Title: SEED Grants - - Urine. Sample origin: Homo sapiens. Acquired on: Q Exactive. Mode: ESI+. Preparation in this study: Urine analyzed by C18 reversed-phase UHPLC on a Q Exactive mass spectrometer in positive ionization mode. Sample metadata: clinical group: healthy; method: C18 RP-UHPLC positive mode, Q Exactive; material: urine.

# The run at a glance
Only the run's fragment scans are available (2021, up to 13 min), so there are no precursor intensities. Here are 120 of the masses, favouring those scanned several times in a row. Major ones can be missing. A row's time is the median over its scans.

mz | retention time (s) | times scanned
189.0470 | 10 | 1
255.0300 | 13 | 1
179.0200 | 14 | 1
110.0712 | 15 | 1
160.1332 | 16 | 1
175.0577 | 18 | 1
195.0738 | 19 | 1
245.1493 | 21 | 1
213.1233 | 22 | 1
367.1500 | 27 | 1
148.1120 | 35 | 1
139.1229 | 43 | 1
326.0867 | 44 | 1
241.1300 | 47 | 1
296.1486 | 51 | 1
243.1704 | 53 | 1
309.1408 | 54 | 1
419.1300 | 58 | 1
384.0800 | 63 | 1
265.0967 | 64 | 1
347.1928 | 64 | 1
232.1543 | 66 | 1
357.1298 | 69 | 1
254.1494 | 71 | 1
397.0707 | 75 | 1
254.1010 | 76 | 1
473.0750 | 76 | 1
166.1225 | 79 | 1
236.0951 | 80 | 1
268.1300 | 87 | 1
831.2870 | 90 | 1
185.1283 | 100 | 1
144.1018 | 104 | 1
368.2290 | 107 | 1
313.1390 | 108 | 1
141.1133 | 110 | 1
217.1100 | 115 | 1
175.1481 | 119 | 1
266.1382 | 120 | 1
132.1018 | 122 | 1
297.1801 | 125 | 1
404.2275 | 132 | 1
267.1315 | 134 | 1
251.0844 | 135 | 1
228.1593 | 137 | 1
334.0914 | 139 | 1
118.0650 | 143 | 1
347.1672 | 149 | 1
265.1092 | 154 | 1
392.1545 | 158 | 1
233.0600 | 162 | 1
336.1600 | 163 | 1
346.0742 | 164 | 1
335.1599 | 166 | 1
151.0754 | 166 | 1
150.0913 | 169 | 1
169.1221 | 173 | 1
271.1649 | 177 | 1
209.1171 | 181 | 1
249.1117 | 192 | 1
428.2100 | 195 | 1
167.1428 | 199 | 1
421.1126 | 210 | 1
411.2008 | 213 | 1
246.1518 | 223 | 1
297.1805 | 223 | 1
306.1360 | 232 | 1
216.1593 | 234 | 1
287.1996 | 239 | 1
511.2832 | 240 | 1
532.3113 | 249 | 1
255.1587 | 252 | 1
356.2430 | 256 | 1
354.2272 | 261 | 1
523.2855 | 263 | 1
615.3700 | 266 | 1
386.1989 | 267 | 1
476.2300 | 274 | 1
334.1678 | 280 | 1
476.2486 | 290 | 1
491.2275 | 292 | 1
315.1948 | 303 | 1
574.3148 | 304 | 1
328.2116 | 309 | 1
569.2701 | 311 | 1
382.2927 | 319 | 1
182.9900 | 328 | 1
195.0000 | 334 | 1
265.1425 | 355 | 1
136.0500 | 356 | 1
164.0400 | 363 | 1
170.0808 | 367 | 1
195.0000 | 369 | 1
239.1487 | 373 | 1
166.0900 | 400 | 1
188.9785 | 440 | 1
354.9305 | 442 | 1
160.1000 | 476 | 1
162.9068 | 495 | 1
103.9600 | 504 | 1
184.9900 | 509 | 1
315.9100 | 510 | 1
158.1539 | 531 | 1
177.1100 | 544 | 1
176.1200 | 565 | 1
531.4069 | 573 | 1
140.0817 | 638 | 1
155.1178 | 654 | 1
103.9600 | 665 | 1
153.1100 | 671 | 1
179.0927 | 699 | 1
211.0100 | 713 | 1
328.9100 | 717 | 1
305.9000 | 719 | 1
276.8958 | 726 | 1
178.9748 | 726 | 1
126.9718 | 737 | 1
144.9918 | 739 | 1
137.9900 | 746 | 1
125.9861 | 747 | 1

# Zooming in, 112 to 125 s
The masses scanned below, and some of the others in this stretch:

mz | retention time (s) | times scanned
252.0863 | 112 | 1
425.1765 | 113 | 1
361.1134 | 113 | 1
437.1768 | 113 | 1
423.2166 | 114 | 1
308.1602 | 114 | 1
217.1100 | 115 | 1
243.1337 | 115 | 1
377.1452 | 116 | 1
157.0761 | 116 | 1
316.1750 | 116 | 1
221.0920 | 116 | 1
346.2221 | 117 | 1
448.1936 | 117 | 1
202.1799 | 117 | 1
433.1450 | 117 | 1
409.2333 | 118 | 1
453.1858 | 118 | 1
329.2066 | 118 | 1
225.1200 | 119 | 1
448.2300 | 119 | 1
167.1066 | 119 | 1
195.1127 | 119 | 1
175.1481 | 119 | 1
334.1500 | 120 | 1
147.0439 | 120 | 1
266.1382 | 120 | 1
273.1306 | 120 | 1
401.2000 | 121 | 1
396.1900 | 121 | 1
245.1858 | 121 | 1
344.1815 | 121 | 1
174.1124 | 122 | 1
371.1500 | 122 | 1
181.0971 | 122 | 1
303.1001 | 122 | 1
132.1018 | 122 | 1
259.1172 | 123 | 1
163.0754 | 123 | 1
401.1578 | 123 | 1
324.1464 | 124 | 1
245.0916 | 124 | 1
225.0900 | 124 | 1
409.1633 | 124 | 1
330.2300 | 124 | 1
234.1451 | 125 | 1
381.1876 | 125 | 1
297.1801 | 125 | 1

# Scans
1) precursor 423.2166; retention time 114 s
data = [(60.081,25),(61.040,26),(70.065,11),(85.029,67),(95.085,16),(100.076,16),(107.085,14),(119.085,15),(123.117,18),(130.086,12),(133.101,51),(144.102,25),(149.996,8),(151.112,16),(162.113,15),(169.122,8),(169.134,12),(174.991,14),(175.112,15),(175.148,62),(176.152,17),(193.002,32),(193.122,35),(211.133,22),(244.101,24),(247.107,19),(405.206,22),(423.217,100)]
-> Losses from the precursor: H2O to 405.206. By mass alone: 169.134 C9H17N2O+, 162.113 C7H16NO3+, 144.102 C7H14NO2+, 133.101 C10H13+, 123.117 C9H15+, 119.085 C9H11+, 107.085 C8H11+, 100.076 C5H10NO+, 95.085 C7H11+, 85.029 C4H5O2+, 70.065 C4H8N+, 60.081 C3H10N+. Possible markers: 85.029 (the acylcarnitine marker), 70.065 (proline immonium).

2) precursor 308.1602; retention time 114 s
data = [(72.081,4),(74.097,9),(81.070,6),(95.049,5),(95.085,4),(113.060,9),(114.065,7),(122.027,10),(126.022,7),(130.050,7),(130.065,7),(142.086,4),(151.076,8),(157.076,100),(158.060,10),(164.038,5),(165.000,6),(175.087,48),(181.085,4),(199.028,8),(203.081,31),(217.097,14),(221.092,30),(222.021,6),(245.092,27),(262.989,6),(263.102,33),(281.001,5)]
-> Losses from the precursor: C2H7N to 263.102, C3H9NO2 to 217.097. Formula candidates: C15H22N3O4+, score 0.52. The first would be C15H21N3O4 as [M+H]+. If C15H22N3O4+: peaks explained: 263.102 C13H15N2O4+, 245.092 C13H13N2O3+, 221.092 C11H13N2O3+, 217.097 C12H13N2O2+, 203.081 C11H11N2O2+, 175.087 C10H11N2O+, 158.060 C10H8NO+, 157.076 C10H9N2+, 151.076 C9H11O2+, 142.086 C7H12NO2+, 130.065 C9H8N+, 130.050 C5H8NO3+, 114.065 C4H8N3O+, 113.060 C6H9O2+, 95.085 C7H11+, 95.049 C6H7O+, 81.070 C6H9+, 74.097 C4H12N+, 72.081 C4H10N+.

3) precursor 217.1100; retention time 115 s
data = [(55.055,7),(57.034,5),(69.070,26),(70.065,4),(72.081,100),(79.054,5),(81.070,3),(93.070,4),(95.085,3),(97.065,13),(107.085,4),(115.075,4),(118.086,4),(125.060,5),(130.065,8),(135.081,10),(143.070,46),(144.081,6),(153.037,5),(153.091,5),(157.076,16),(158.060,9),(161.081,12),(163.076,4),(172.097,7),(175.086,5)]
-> By mass alone: 157.076 C10H9N2+, 144.081 C10H10N+, 130.065 C9H8N+, 97.065 C6H9O+, 79.054 C6H7+, 72.081 C4H10N+, 69.070 C5H9+, 57.034 C3H5O+, 55.055 C4H7+.

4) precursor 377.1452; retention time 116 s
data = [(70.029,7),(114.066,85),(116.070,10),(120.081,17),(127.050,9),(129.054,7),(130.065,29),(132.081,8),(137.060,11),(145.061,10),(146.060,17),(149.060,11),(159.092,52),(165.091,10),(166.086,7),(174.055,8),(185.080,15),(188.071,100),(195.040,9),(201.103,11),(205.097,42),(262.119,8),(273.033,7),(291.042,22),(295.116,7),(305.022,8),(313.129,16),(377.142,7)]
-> Likely NC(CC(=O)O)C(=O)NCC(=O)NC(Cc1c[nH]c2ccccc12)C(=O)O or a close isomer (C17H20N4O6, [M+H]+).
Peaks:
  70.029 = C3H4NO+
  114.066 = C4H8N3O+
  120.081 = C8H10N+
  127.050 = C5H7N2O2+
  129.054 = C6H9O3+
  130.065 = C9H8N+
  132.081 = C9H10N+
  137.060 = C8H9O2+
  145.061 = C5H9N2O3+
  146.060 = C9H8NO+
  149.060 = C9H9O2+
  159.092 = C10H11N2+
  165.091 = C10H13O2+
  166.086 = C9H12NO2+
  174.055 = C10H8NO2+
  185.080 = C7H11N3O3+•
  188.071 = C11H10NO2+
  195.040 = C8H7N2O4+
  201.103 = C12H13N2O+
  205.097 = C11H13N2O2+
  262.119 = C13H16N3O3+
  313.129 = C16H17N4O3+ loss of CH2O2 + H2O
  377.142 = C17H21N4O6+ precursor

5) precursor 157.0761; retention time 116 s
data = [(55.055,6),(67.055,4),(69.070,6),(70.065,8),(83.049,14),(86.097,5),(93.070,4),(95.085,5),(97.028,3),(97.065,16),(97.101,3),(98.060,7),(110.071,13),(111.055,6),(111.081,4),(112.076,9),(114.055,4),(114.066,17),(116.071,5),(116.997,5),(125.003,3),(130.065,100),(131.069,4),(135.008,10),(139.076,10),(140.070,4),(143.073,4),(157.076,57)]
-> C10H9N2+; most likely C10H8N2 as [M+H]+. No structure assigned. A better scan would help confirm this.
Peaks:
  130.065 = C9H8N+ loss of HCN
  157.076 = C10H9N2+ precursor

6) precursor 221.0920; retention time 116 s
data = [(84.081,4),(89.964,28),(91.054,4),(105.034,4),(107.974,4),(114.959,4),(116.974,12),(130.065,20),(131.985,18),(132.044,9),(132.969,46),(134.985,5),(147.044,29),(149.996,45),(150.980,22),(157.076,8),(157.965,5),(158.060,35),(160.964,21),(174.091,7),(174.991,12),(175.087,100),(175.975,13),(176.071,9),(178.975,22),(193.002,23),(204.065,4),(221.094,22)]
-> C11H13N2O3+; most likely C11H12N2O3 as [M+H]+. No structure assigned.

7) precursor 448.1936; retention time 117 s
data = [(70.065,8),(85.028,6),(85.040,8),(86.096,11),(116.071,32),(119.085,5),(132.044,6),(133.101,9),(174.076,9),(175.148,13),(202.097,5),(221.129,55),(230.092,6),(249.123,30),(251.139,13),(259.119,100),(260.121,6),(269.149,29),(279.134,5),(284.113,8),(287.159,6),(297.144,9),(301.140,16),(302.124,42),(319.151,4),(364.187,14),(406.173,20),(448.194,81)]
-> Tentatively NC1=NC2NCC(CNc3ccc(C(=O)NC(CCC(=O)O)C(=O)O)cc3)NC2C(=O)N1 (C19H25N7O6, [M+H]+). Class: Carboxylic acids and derivatives. A better scan would help confirm this.
Peaks:
  70.065 = C4H8N+
  85.028 = C4H5O2+
  85.040 = C3H5N2O+
  86.096 = C5H12N+
  116.071 = C5H10NO2+
  119.085 = C9H11+
  132.044 = C8H6NO+
  133.101 = C10H13+
  174.076 = C7H12NO4+
  175.148 = C13H19+
  202.097 = C11H12N3O+
  221.129 = C12H17N2O2+
  230.092 = C12H12N3O2+
  249.123 = C13H17N2O3+
  251.139 = C13H19N2O3+
  269.149 = C13H21N2O4+
  287.159 = C13H23N2O5+
  302.124 = C14H16N5O3+
  319.151 = C14H19N6O3+
  406.173 = C18H24N5O6+ loss of CH2N2
  448.194 = C19H26N7O6+ precursor
Structure candidates for C19H25N7O6 [M+H]+, most likely first:
  NC1=NC2NCC(CNc3ccc(C(=O)NC(CCC(=O)O)C(=O)O)cc3)NC2C(=O)N1: 0.54
  none of these: 0.46

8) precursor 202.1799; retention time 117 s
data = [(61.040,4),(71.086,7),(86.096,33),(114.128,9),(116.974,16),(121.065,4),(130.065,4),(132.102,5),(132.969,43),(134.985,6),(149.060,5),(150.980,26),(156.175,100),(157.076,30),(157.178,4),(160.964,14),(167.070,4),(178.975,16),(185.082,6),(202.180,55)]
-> C11H24NO2+; most likely C11H23NO2 as [M+H]+. No structure assigned.

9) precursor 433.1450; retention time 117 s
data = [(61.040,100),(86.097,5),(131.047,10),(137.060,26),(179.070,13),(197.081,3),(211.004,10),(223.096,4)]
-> Best ion formula, uncertain: C19H27ClNO8+. What was isolated is the M+1 isotope of that ion.

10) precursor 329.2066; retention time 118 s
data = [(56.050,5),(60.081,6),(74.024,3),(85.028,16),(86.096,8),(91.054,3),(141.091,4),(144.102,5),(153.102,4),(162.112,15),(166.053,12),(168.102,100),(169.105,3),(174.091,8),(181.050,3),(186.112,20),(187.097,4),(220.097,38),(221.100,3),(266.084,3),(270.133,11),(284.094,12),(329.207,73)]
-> C16H29N2O5+; most likely C16H28N2O5 as [M+H]+. No structure assigned.
Peaks:
  56.050 = C3H6N+
  60.081 = C3H10N+
  85.028 = C4H5O2+
  86.096 = C5H12N+
  144.102 = C7H14NO2+
  153.102 = C8H13N2O+
  162.112 = C7H16NO3+
  168.102 = C9H14NO2+
  174.091 = C11H12NO+
  186.112 = C9H16NO3+
  187.097 = C9H15O4+
  270.133 = C13H20NO5+ loss of C3H9N
  329.207 = C16H29N2O5+ precursor
Structure candidates for C16H28N2O5 [M+H]+, most likely first:
  C[N+](C)(C)CC(CC(=O)[O-])OC(=O)CCC(=O)N1CCCCC1 (in silico): 0.18
  none of these: 0.82

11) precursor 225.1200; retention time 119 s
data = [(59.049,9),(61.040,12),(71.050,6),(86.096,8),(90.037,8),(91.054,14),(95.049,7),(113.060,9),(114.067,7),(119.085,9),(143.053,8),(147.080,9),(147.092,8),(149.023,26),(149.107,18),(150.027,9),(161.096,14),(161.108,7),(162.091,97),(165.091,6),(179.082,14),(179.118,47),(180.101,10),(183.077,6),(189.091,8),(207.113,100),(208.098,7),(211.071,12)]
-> By mass alone: 113.060 C6H9O2+, 86.096 C5H12N+, 71.050 C4H7O+, 59.049 C3H7O+.

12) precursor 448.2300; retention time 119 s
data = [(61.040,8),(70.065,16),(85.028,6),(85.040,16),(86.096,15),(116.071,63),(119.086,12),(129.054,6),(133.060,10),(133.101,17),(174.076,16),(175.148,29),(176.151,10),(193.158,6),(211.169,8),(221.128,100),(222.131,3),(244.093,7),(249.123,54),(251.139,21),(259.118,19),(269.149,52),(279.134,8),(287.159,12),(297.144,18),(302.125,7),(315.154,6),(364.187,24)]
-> C19H34N3O9+; most likely C19H33N3O9 as [M+H]+. No structure assigned.
Peaks:
  70.065 = C4H8N+
  85.028 = C4H5O2+
  85.040 = C3H5N2O+
  86.096 = C5H12N+
  116.071 = C5H10NO2+
  119.086 = C9H11+
  129.054 = C6H9O3+
  133.060 = C4H9N2O3+
  133.101 = C10H13+
  174.076 = C7H12NO4+
  175.148 = C13H19+
  193.158 = C13H21O+
  211.169 = C13H23O2+
  221.128 = C12H17N2O2+
  244.093 = C9H14N3O5+
  251.139 = C13H19N2O3+
  259.118 = C12H19O6+
  269.149 = C13H21N2O4+
  287.159 = C13H23N2O5+
  297.144 = C14H21N2O5+
  302.125 = C13H20NO7+
  315.154 = C14H23N2O6+
  364.187 = C18H26N3O5+
Structure candidates for C19H33N3O9 [M+H]+, most likely first:
  CC(C)CC(NC(=O)CNCC(=O)C(O)C(O)C(O)CO)C(=O)N1CCCC1C(=O)O (in silico): 0.12
  CCC(C)C(NC(=O)CNCC(=O)C(O)C(O)C(O)CO)C(=O)N1CCCC1C(=O)O (in silico): 0.05
  none of these: 0.83

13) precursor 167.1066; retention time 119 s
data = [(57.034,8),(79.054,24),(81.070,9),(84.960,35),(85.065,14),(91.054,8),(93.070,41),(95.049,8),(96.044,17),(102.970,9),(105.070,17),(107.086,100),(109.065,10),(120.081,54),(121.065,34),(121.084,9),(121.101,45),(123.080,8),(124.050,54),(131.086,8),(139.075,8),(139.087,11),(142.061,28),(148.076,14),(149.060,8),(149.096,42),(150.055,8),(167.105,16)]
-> Losses from the precursor: H2O to 149.096, CH2O2 to 121.101, C2H6O to 121.065, C2H4O2 to 107.086. By mass alone: 149.096 C10H13O+, 139.087 C7H11N2O+, 124.050 C5H6N3O+, 123.080 C8H11O+, 121.101 C9H13+, 121.065 C8H9O+, 120.081 C8H10N+, 109.065 C7H9O+, 107.086 C8H11+, 105.070 C8H9+, 96.044 C5H6NO+, 95.049 C6H7O+, 93.070 C7H9+, 91.054 C7H7+, 85.065 C5H9O+, 81.070 C6H9+, 79.054 C6H7+, 57.034 C3H5O+. Possible markers: 120.081 (phenylalanine immonium).

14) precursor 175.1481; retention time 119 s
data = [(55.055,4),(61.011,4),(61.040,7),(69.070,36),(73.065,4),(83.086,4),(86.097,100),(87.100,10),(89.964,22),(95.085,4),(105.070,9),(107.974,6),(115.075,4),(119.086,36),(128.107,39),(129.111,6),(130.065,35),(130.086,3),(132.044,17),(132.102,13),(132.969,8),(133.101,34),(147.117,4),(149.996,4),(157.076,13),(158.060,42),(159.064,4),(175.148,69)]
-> Losses from the precursor: C3H6 to 133.101, C4H8 to 119.086. By mass alone: 133.101 C10H13+, 119.086 C9H11+, 105.070 C8H9+, 69.070 C5H9+.

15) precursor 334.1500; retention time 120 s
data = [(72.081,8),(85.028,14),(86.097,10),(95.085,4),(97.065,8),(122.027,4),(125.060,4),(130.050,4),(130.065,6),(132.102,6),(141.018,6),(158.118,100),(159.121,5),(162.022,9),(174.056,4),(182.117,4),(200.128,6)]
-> C14H24NO8+; most likely C14H23NO8 as [M+H]+. No structure assigned.
Peaks:
  72.081 = C4H10N+
  85.028 = C4H5O2+
  86.097 = C5H12N+
  97.065 = C6H9O+
  130.050 = C5H8NO3+
  130.065 = C9H8N+
  132.102 = C6H14NO2+
  141.018 = C6H5O4+
  158.118 = C8H16NO2+
  174.056 = C10H8NO2+
  200.128 = C10H18NO3+

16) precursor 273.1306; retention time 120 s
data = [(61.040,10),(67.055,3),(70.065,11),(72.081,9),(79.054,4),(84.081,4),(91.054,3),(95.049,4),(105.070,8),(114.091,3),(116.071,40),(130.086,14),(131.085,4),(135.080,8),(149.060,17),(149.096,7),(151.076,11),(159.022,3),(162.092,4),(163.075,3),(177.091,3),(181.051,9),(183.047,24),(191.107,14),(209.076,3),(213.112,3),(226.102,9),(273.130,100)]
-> By mass alone: 149.096 C10H13O+, 135.080 C9H11O+, 131.085 C10H11+, 116.071 C5H10NO2+, 105.070 C8H9+, 95.049 C6H7O+, 91.054 C7H7+, 84.081 C5H10N+, 79.054 C6H7+, 72.081 C4H10N+, 70.065 C4H8N+, 67.055 C5H7+. Possible markers: 70.065 (proline immonium).

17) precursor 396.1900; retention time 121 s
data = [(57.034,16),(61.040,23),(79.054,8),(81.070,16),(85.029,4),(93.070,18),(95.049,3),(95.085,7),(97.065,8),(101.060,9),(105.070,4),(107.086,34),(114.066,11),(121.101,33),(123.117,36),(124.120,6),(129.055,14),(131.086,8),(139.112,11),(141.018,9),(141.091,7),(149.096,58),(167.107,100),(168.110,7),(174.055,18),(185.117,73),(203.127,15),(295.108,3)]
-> By mass alone: 149.096 C10H13O+, 141.091 C8H13O2+, 139.112 C9H15O+, 131.086 C10H11+, 129.055 C6H9O3+, 123.117 C9H15+, 121.101 C9H13+, 114.066 C4H8N3O+, 107.086 C8H11+, 101.060 C5H9O2+, 97.065 C6H9O+, 95.085 C7H11+, 93.070 C7H9+, 81.070 C6H9+, 79.054 C6H7+, 57.034 C3H5O+.

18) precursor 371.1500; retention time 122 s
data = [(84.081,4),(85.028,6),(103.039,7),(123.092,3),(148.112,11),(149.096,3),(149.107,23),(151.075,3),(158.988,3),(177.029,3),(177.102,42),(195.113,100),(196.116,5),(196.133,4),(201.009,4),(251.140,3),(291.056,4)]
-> By mass alone: 149.107 C9H13N2+, 148.112 C10H14N+, 103.039 C4H7O3+, 85.028 C4H5O2+.

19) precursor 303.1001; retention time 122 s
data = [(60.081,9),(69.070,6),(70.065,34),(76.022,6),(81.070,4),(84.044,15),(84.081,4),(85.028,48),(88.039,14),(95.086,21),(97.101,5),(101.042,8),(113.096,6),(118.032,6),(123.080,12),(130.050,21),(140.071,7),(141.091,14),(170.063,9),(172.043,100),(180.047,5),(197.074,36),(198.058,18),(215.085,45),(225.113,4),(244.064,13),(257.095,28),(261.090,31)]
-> C12H19N2O5S+; most likely C12H18N2O5S as [M+H]+. No structure assigned. Class: Carboxylic acids and derivatives.
Peaks:
  60.081 = C3H10N+
  69.070 = C5H9+
  70.065 = C4H8N+
  76.022 = C2H6NS+
  84.044 = C4H6NO+
  85.028 = C4H5O2+
  88.039 = C3H6NO2+
  95.086 = C7H11+
  97.101 = C7H13+
  101.042 = C5H9S+
  113.096 = C7H13O+
  118.032 = C4H8NOS+
  123.080 = C8H11O+
  130.050 = C5H8NO3+
  140.071 = C7H10NO2+
  141.091 = C8H13O2+
  170.063 = C8H12NOS+
  172.043 = C7H10NO2S+
  180.047 = C9H10NOS+
  197.074 = C9H13N2OS+
  198.058 = C9H12NO2S+
  215.085 = C9H15N2O2S+ loss of C3H4O3
  244.064 = C10H14NO4S+ loss of C2H5NO
  257.095 = C11H17N2O3S+ loss of CH2O2
  261.090 = C10H17N2O4S+ loss of C2H2O

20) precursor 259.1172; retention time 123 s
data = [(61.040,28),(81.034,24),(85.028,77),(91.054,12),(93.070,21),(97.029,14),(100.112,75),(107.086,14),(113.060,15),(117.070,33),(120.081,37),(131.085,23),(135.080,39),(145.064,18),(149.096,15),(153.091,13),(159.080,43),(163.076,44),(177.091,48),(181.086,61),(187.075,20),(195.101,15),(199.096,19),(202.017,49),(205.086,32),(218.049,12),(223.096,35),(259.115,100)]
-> Losses from the precursor: 2 H2O to 223.096, 3 H2O to 205.086, C2H4O2 to 199.096, CH2O2 + H2O to 195.101. By mass alone: 135.080 C9H11O+, 120.081 C8H10N+, 113.060 C6H9O2+, 107.086 C8H11+, 100.112 C6H14N+, 97.029 C5H5O2+, 93.070 C7H9+, 91.054 C7H7+, 85.028 C4H5O2+, 81.034 C5H5O+. Possible markers: 120.081 (phenylalanine immonium), 91.054 (benzyl or tropylium).

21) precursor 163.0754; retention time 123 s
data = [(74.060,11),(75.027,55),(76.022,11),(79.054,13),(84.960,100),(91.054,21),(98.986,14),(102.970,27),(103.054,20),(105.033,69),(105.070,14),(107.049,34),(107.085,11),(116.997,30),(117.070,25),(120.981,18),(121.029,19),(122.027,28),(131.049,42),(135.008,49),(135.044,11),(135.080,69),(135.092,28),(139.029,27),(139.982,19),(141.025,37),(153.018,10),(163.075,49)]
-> Best ion formula, uncertain: C10H11O2+.

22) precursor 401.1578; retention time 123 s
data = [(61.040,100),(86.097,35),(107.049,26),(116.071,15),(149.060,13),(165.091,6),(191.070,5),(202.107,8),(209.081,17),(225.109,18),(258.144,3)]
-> By mass alone: 116.071 C5H10NO2+, 107.049 C7H7O+, 86.097 C5H12N+. Possible markers: 86.097 (leucine or isoleucine immonium).

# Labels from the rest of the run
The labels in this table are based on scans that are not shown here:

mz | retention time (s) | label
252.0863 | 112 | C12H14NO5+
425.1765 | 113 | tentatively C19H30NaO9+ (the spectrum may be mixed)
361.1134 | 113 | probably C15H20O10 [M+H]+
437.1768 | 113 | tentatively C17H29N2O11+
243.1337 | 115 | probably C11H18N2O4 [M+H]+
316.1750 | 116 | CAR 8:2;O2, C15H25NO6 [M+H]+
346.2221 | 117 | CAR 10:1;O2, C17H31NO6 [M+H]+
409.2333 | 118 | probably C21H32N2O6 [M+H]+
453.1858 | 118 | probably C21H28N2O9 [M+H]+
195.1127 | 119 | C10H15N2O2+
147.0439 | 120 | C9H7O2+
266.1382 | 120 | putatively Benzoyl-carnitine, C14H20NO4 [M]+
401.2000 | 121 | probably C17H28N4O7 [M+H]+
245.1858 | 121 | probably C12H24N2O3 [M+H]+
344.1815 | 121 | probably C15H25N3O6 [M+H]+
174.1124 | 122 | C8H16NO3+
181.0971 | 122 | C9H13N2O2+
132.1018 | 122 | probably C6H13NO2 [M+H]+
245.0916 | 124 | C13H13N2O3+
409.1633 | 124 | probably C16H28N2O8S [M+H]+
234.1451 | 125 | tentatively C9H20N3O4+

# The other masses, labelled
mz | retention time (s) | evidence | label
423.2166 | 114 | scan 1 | unassigned
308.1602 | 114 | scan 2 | unassigned
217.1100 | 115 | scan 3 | unassigned
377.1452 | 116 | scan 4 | likely NC(CC(=O)O)C(=O)NCC(=O)NC(Cc1c[nH]c2ccccc12)C(=O)O or an isomer, C17H20N4O6 [M+H]+
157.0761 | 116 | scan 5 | probably C10H8N2 [M+H]+
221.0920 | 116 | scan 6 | probably C11H12N2O3 [M+H]+
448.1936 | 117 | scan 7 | tentatively NC1=NC2NCC(CNc3ccc(C(=O)NC(CCC(=O)O)C(=O)O)cc3)NC2C(=O)N1, C19H25N7O6 [M+H]+
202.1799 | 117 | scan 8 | probably C11H23NO2 [M+H]+
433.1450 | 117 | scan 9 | perhaps an isotope peak of C19H27ClNO8+
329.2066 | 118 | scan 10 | probably C16H28N2O5 [M+H]+
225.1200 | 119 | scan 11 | unassigned
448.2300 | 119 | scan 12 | probably C19H33N3O9 [M+H]+
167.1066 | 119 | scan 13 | unassigned
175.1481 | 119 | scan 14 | unassigned
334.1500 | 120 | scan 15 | probably C14H23NO8 [M+H]+
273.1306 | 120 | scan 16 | unassigned
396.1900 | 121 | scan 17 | unassigned
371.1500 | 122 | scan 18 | unassigned
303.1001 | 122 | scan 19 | probably C12H18N2O5S [M+H]+
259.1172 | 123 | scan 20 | unassigned
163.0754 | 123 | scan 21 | tentatively C10H11O2+
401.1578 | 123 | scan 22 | unassigned
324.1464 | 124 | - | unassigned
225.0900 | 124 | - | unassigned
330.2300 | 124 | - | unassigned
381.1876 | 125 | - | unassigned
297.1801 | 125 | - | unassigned